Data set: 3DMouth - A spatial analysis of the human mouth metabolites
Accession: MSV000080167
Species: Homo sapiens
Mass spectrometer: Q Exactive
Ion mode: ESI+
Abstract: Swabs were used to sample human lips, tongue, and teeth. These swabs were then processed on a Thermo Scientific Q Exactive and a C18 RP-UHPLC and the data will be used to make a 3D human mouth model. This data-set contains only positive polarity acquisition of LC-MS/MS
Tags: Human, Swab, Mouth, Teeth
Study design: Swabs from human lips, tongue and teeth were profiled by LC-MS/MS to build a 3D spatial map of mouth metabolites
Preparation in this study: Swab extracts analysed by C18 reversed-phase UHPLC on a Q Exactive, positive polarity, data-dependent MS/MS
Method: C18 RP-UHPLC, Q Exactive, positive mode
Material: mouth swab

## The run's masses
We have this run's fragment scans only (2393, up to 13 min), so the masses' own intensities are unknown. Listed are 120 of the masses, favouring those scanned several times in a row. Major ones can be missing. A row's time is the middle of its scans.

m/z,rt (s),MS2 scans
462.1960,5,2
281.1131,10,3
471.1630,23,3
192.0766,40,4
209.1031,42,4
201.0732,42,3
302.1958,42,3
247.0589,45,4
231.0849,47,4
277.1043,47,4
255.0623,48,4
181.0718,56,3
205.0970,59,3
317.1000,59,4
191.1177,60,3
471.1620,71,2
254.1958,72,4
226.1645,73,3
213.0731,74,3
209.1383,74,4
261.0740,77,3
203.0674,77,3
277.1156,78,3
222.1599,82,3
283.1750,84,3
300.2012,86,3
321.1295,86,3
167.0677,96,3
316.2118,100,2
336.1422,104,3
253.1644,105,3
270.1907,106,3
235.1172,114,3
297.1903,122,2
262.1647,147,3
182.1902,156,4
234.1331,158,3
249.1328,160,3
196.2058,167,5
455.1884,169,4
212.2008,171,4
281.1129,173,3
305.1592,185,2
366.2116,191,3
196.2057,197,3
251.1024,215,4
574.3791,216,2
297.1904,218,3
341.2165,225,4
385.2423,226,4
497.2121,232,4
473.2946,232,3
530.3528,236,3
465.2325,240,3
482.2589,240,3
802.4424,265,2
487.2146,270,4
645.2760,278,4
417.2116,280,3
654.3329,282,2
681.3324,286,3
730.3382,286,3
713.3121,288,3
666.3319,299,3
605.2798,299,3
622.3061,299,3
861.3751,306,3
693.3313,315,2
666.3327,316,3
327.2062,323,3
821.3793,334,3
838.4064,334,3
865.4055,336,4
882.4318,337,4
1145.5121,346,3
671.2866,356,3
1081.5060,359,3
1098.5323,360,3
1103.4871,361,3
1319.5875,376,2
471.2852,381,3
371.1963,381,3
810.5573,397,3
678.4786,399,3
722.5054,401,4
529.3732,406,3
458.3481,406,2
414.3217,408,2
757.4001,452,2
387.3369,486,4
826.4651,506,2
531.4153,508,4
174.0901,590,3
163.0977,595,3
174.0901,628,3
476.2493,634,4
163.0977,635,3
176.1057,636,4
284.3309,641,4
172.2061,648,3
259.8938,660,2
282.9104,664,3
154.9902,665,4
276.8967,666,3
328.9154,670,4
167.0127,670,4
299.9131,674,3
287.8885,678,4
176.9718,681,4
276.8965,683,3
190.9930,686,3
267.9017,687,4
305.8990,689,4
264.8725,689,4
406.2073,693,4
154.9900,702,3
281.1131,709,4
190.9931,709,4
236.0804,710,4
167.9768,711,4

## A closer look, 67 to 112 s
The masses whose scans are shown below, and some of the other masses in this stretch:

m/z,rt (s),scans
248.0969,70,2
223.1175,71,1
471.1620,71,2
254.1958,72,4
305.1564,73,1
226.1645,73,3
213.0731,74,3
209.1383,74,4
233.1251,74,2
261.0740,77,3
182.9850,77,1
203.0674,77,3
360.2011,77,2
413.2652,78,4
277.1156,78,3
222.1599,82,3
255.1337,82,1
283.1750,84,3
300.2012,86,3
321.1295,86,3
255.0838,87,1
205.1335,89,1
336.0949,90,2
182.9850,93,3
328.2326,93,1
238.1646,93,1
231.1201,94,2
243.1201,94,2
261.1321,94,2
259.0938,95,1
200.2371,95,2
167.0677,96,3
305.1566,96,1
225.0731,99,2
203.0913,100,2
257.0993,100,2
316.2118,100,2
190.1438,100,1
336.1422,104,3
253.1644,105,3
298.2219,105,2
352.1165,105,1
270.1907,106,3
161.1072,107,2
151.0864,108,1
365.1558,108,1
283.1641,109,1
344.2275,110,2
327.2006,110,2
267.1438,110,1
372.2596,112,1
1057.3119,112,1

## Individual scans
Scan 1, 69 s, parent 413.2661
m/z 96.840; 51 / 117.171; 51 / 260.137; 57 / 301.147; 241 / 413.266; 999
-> The ion is C24H38NaO4+. This scan alone may not settle the call.

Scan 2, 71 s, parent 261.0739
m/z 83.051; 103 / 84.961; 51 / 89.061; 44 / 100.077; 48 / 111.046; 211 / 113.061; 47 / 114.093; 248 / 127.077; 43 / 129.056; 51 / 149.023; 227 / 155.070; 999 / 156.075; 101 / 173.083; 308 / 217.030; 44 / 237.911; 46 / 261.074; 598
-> Ion C9H18KO6+, likely [M+K]+ of C9H18O6; structure open. This ion alone may not settle the call. (p = 0.74)

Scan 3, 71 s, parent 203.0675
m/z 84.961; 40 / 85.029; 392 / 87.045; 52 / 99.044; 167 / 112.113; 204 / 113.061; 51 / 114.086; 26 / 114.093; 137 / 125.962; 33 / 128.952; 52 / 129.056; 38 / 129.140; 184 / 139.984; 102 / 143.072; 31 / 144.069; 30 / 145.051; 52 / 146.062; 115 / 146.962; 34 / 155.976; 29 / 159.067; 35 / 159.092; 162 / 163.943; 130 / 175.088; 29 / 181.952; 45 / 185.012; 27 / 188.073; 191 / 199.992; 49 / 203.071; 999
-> Fragments: 99.044 C5H7O2+, 87.045 C4H7O2+, 85.029 C4H5O2+. Best ion formula, uncertain: C12H11O3+.

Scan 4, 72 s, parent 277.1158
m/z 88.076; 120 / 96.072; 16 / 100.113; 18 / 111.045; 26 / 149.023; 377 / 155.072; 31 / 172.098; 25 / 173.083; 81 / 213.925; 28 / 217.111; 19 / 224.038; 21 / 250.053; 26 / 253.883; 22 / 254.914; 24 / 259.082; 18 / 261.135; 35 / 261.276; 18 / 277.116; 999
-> [M+Na]+ of C12H18N2O4; a weak lead is Cc1ccc(NC(=O)OCCOCCO)cc1N or something close to it. (p = 0.50) Likely class: Benzene and substituted derivatives. This ion alone may not settle the call.

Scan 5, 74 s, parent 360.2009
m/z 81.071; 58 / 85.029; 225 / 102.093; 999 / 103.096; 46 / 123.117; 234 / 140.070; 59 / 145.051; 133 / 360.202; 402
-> Best ion formula, uncertain: C17H30NO7+. This scan alone may not settle the call. (p = 0.79)

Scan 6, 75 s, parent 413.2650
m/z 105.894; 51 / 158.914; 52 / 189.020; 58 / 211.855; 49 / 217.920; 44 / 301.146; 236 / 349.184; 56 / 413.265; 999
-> Best ion formula, uncertain: C24H38NaO4+.

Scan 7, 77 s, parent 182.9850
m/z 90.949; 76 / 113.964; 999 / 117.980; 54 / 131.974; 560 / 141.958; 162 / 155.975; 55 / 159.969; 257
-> Likely inorganic or metal-containing ion. (p = 0.80)

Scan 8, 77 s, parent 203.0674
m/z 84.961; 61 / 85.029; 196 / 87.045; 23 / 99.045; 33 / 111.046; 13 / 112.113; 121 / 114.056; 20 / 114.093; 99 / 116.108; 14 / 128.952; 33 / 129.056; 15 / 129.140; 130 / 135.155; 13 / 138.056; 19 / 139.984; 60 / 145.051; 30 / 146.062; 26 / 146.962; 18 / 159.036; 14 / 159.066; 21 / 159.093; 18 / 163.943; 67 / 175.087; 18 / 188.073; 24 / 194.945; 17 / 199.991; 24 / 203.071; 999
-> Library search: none. Formula: undetermined. Fragments with one fitting formula: 87.045 C4H7O2+.

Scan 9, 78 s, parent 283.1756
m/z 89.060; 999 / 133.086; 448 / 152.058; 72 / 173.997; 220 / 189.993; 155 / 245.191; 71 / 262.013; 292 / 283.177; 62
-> Fragment formulas: 133.086 C6H13O3+, 89.060 C4H9O2+. [M+H]+ of C12H26O7; a weak lead is Hexaethylene glycol, OCCOCCOCCOCCOCCOCCO or something close to it. (p = 0.59).
Candidates for C12H26O7 [M+H]+, with the chance of each: 40% Hexaethylene glycol, OCCOCCOCCOCCOCCOCCO; 60% not listed

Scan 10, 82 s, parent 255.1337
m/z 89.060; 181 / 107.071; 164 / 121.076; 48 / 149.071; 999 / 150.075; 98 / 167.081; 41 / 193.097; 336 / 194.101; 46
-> Elutes with scan 4, and together they fit one molecule, C12H18N2O4, as [M+Na]+ there and [M+H]+ here. Fragment formulas: 193.097 C10H13N2O2+, 149.071 C8H9N2O+. [M+H]+ of C12H18N2O4; a weak lead is Cc1ccc(NC(=O)OCCOCCO)cc1N or something close to it. (p = 0.51).
Candidates for C12H18N2O4 [M+H]+, with the chance of each: 39% Cc1ccc(NC(=O)OCCOCCO)cc1N; 21% Cc1ccc(N)cc1NC(=O)OCCOCCO; 15% Cc1c(N)cccc1NC(=O)OCCOCCO; 25% not listed

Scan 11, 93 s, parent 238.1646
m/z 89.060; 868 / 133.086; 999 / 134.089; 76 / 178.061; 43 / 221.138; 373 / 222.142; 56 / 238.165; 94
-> Assigned ions: 221.138 C10H21O5+, 133.086 C6H13O3+, 89.060 C4H9O2+. [M+NH4]+ of C10H20O5; best candidate, uncertain: 15-Crown-5, C1COCCOCCOCCOCCO1. (p = 0.59). Likely class: Organooxygen compounds.
Candidates, with the chance of each: 59% 15-Crown-5, C1COCCOCCOCCOCCO1 as [M+NH4]+; 5% 2-[2-[2-[2-(2-aminoethoxy)ethoxy]ethoxy]ethoxy]ethanol, NCCOCCOCCOCCOCCO as [M+H]+; 36% not listed

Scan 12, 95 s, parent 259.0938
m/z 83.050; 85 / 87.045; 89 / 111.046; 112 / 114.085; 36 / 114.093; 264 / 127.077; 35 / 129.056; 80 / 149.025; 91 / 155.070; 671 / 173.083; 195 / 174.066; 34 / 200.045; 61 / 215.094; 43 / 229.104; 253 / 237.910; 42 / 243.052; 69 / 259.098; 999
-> Comes out with scan 11, and together they fit one molecule, C10H20O5, as [M+NH4]+ there and [M+K]+ here. The ion is then C10H20KO5+.

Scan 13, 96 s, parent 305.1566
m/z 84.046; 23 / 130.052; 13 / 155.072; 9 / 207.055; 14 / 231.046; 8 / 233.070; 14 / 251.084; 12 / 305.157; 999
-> Best ion formula, uncertain: C12H26NaO7+. This scan alone may not settle the call.

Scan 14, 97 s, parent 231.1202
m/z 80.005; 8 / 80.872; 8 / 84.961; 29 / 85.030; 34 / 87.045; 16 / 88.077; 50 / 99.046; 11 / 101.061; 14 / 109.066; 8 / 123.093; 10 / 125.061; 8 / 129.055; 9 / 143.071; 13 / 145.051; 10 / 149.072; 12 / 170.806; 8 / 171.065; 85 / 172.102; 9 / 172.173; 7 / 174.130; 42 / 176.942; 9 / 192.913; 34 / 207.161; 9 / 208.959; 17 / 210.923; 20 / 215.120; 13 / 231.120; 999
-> Best ion formula, uncertain: C9H20NaO5+. This scan alone may not settle the call.

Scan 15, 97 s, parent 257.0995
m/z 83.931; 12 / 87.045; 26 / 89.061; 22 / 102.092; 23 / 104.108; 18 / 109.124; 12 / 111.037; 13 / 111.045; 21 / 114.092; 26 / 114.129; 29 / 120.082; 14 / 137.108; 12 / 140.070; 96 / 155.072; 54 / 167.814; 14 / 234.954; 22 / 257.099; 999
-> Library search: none. Formula: undetermined. Fragments with one fitting formula: 137.108 C8H13N2+, 114.129 C7H16N+, 104.108 C5H14NO+, 89.061 C4H9O2+, 87.045 C4H7O2+. Commonly read as 104.108 (choline), 89.061 (polyethylene glycol unit), though other structures fit.

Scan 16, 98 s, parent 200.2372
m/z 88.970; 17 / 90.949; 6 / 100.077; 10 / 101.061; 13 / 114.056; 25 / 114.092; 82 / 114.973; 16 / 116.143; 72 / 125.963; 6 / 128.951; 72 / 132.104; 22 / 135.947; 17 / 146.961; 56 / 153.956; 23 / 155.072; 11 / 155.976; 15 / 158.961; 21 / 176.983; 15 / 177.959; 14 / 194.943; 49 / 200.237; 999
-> Best ion formula, uncertain: C13H30N+. This scan alone may not settle the call.

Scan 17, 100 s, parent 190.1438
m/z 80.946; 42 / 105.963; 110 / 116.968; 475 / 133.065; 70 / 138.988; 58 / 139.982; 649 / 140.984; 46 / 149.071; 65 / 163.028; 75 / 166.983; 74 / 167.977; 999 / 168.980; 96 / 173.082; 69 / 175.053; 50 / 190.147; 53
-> Best ion formula, uncertain: C9H20NO3+. The call may need more than this one scan. Much of the strong signal is not assigned to this ion.

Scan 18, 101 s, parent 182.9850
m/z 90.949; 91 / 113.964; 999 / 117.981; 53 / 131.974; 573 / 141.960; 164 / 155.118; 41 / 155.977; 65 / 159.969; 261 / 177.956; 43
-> Likely inorganic or metal-containing ion. (p = 0.80)

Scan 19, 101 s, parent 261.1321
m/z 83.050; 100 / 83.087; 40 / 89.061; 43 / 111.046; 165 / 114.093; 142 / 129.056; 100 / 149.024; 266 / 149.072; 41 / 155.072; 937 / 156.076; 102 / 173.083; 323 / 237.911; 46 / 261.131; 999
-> Reads as magnesium adduct ion (MgC12H19N3O2+). (p = 0.65)

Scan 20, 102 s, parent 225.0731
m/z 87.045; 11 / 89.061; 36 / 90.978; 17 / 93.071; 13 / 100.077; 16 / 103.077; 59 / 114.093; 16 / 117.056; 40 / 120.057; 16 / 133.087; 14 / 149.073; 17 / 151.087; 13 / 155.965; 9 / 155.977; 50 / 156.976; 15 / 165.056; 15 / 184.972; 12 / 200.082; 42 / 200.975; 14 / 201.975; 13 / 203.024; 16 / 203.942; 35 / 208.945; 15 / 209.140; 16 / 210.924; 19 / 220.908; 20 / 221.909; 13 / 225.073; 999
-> The ion is C9H14NaO5+. This ion alone may not settle the call.

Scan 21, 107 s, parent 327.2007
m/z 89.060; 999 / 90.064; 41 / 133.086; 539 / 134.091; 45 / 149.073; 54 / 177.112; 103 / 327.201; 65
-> Assigned ions: 177.112 C8H17O4+, 133.086 C6H13O3+, 89.060 C4H9O2+. Best structure, with high confidence: heptaethylene glycol, OCCOCCOCCOCCOCCOCCOCCO (C14H30O8, [M+H]+). (p = 0.99). Likely class: Organooxygen compounds.
Candidates for C14H30O8 [M+H]+, with the chance of each: 99% heptaethylene glycol, OCCOCCOCCOCCOCCOCCOCCO; 1% not listed

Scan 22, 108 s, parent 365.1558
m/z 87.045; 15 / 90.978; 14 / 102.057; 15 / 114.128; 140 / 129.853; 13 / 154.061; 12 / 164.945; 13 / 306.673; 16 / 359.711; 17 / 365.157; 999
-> Comes out with scan 21, and together they fit one molecule, C14H30O8, as [M+H]+ there and [M+K]+ here. So this ion is probably C14H30KO8+.

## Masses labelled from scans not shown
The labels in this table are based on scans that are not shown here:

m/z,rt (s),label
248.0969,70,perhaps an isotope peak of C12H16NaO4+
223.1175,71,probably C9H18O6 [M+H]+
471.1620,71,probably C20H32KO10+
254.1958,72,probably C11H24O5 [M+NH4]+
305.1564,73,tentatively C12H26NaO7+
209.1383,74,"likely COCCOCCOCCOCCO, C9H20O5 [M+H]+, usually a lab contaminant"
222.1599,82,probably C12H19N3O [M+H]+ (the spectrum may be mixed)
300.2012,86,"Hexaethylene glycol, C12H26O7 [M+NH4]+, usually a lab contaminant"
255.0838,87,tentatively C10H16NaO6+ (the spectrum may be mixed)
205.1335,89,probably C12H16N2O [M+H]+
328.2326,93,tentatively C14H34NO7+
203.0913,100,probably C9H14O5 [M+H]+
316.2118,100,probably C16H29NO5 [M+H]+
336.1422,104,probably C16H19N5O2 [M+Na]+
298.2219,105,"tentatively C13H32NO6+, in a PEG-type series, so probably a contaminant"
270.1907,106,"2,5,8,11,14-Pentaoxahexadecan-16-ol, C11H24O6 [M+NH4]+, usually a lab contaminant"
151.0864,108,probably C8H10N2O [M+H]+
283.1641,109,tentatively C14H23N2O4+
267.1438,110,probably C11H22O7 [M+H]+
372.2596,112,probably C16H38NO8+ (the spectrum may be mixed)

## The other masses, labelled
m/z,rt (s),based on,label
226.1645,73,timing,"probably [M+NH4]+ of the molecule that gives 209.1383 (likely COCCOCCOCCOCCO), usually a lab contaminant"
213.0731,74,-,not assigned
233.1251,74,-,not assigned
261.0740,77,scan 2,probably C9H18O6 [M+K]+
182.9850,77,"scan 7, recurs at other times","probably an inorganic or metal-containing ion (perhaps background, or a peak's tail)"
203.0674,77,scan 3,tentatively C12H11O3+
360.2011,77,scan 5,tentatively C17H30NO7+
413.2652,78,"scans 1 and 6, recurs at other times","probably C24H38NaO4+ (perhaps background, or a peak's tail)"
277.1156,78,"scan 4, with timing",probably [M+Na]+ of the molecule that gives 255.1337 (tentatively Cc1ccc(NC(=O)OCCOCCO)cc1N or an isomer)
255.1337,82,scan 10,"tentatively Cc1ccc(NC(=O)OCCOCCO)cc1N or an isomer, C12H18N2O4 [M+H]+"
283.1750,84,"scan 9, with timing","probably [M+H]+ of the molecule that gives 300.2012 (Hexaethylene glycol), usually a lab contaminant"
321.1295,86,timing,"probably [M+K]+ of the molecule that gives 300.2012 (Hexaethylene glycol), usually a lab contaminant"
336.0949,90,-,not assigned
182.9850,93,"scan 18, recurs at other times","probably an inorganic or metal-containing ion (perhaps background, or a peak's tail)"
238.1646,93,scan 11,"tentatively 15-Crown-5, C10H20O5 [M+NH4]+, usually a lab contaminant"
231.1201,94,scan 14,tentatively C9H20NaO5+
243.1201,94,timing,"probably [M+Na]+ of the molecule that gives 238.1646 (tentatively 15-Crown-5), usually a lab contaminant"
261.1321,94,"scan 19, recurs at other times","probably a magnesium adduct ion (perhaps background, or a peak's tail)"
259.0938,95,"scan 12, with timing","probably [M+K]+ of the molecule that gives 238.1646 (tentatively 15-Crown-5), usually a lab contaminant"
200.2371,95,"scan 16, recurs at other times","tentatively C13H30N+ (perhaps background, or a peak's tail)"
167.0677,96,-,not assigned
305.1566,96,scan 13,tentatively C12H26NaO7+
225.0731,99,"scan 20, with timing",probably [M+Na]+ of the molecule that gives 203.0913 (C9H14O5)
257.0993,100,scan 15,not assigned
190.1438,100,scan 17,tentatively C9H20NO3+ (the spectrum may be mixed)
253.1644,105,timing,"probably [M+H]+ of the molecule that gives 270.1907 (2,5,8,11,14-Pentaoxahexadecan-16-ol), usually a lab contaminant"
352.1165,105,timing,probably [M+K]+ of the molecule that gives 336.1422 (C16H19N5O2)
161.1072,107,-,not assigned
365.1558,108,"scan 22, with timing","probably [M+K]+ of the molecule that gives 327.2006 (heptaethylene glycol), usually a lab contaminant"
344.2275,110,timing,"probably [M+NH4]+ of the molecule that gives 327.2006 (heptaethylene glycol), usually a lab contaminant"
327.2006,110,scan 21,"heptaethylene glycol, C14H30O8 [M+H]+, usually a lab contaminant"
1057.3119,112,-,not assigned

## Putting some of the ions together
- At 74 s, 2 masses probably come from one molecule, likely COCCOCCOCCOCCO (C9H20O5), usually a lab contaminant: 209.1383 [M+H]+ and 226.1645 [M+NH4]+.
- At 82 s, 2 masses probably come from one molecule, tentatively Cc1ccc(NC(=O)OCCOCCO)cc1N or an isomer (C12H18N2O4): 255.1337 [M+H]+ and 277.1156 [M+Na]+.
- At 86 s, 3 masses probably come from one molecule, Hexaethylene glycol (C12H26O7), usually a lab contaminant: 300.2012 [M+NH4]+, 283.1750 [M+H]+ and 321.1295 [M+K]+.
- At 93 s, 3 masses probably come from one molecule, tentatively 15-Crown-5 (C10H20O5), usually a lab contaminant: 238.1646 [M+NH4]+, 243.1201 [M+Na]+ and 259.0938 [M+K]+.
- At 100 s, 2 masses probably come from one molecule, C9H14O5: 203.0913 [M+H]+ and 225.0731 [M+Na]+.
- At 104 s, 2 masses probably come from one molecule, C16H19N5O2: 336.1422 [M+Na]+ and 352.1165 [M+K]+.
- At 106 s, 2 masses probably come from one molecule, 2,5,8,11,14-Pentaoxahexadecan-16-ol (C11H24O6), usually a lab contaminant: 270.1907 [M+NH4]+ and 253.1644 [M+H]+.
- At 110 s, 3 masses probably come from one molecule, heptaethylene glycol (C14H30O8), usually a lab contaminant: 327.2006 [M+H]+, 344.2275 [M+NH4]+ and 365.1558 [M+K]+.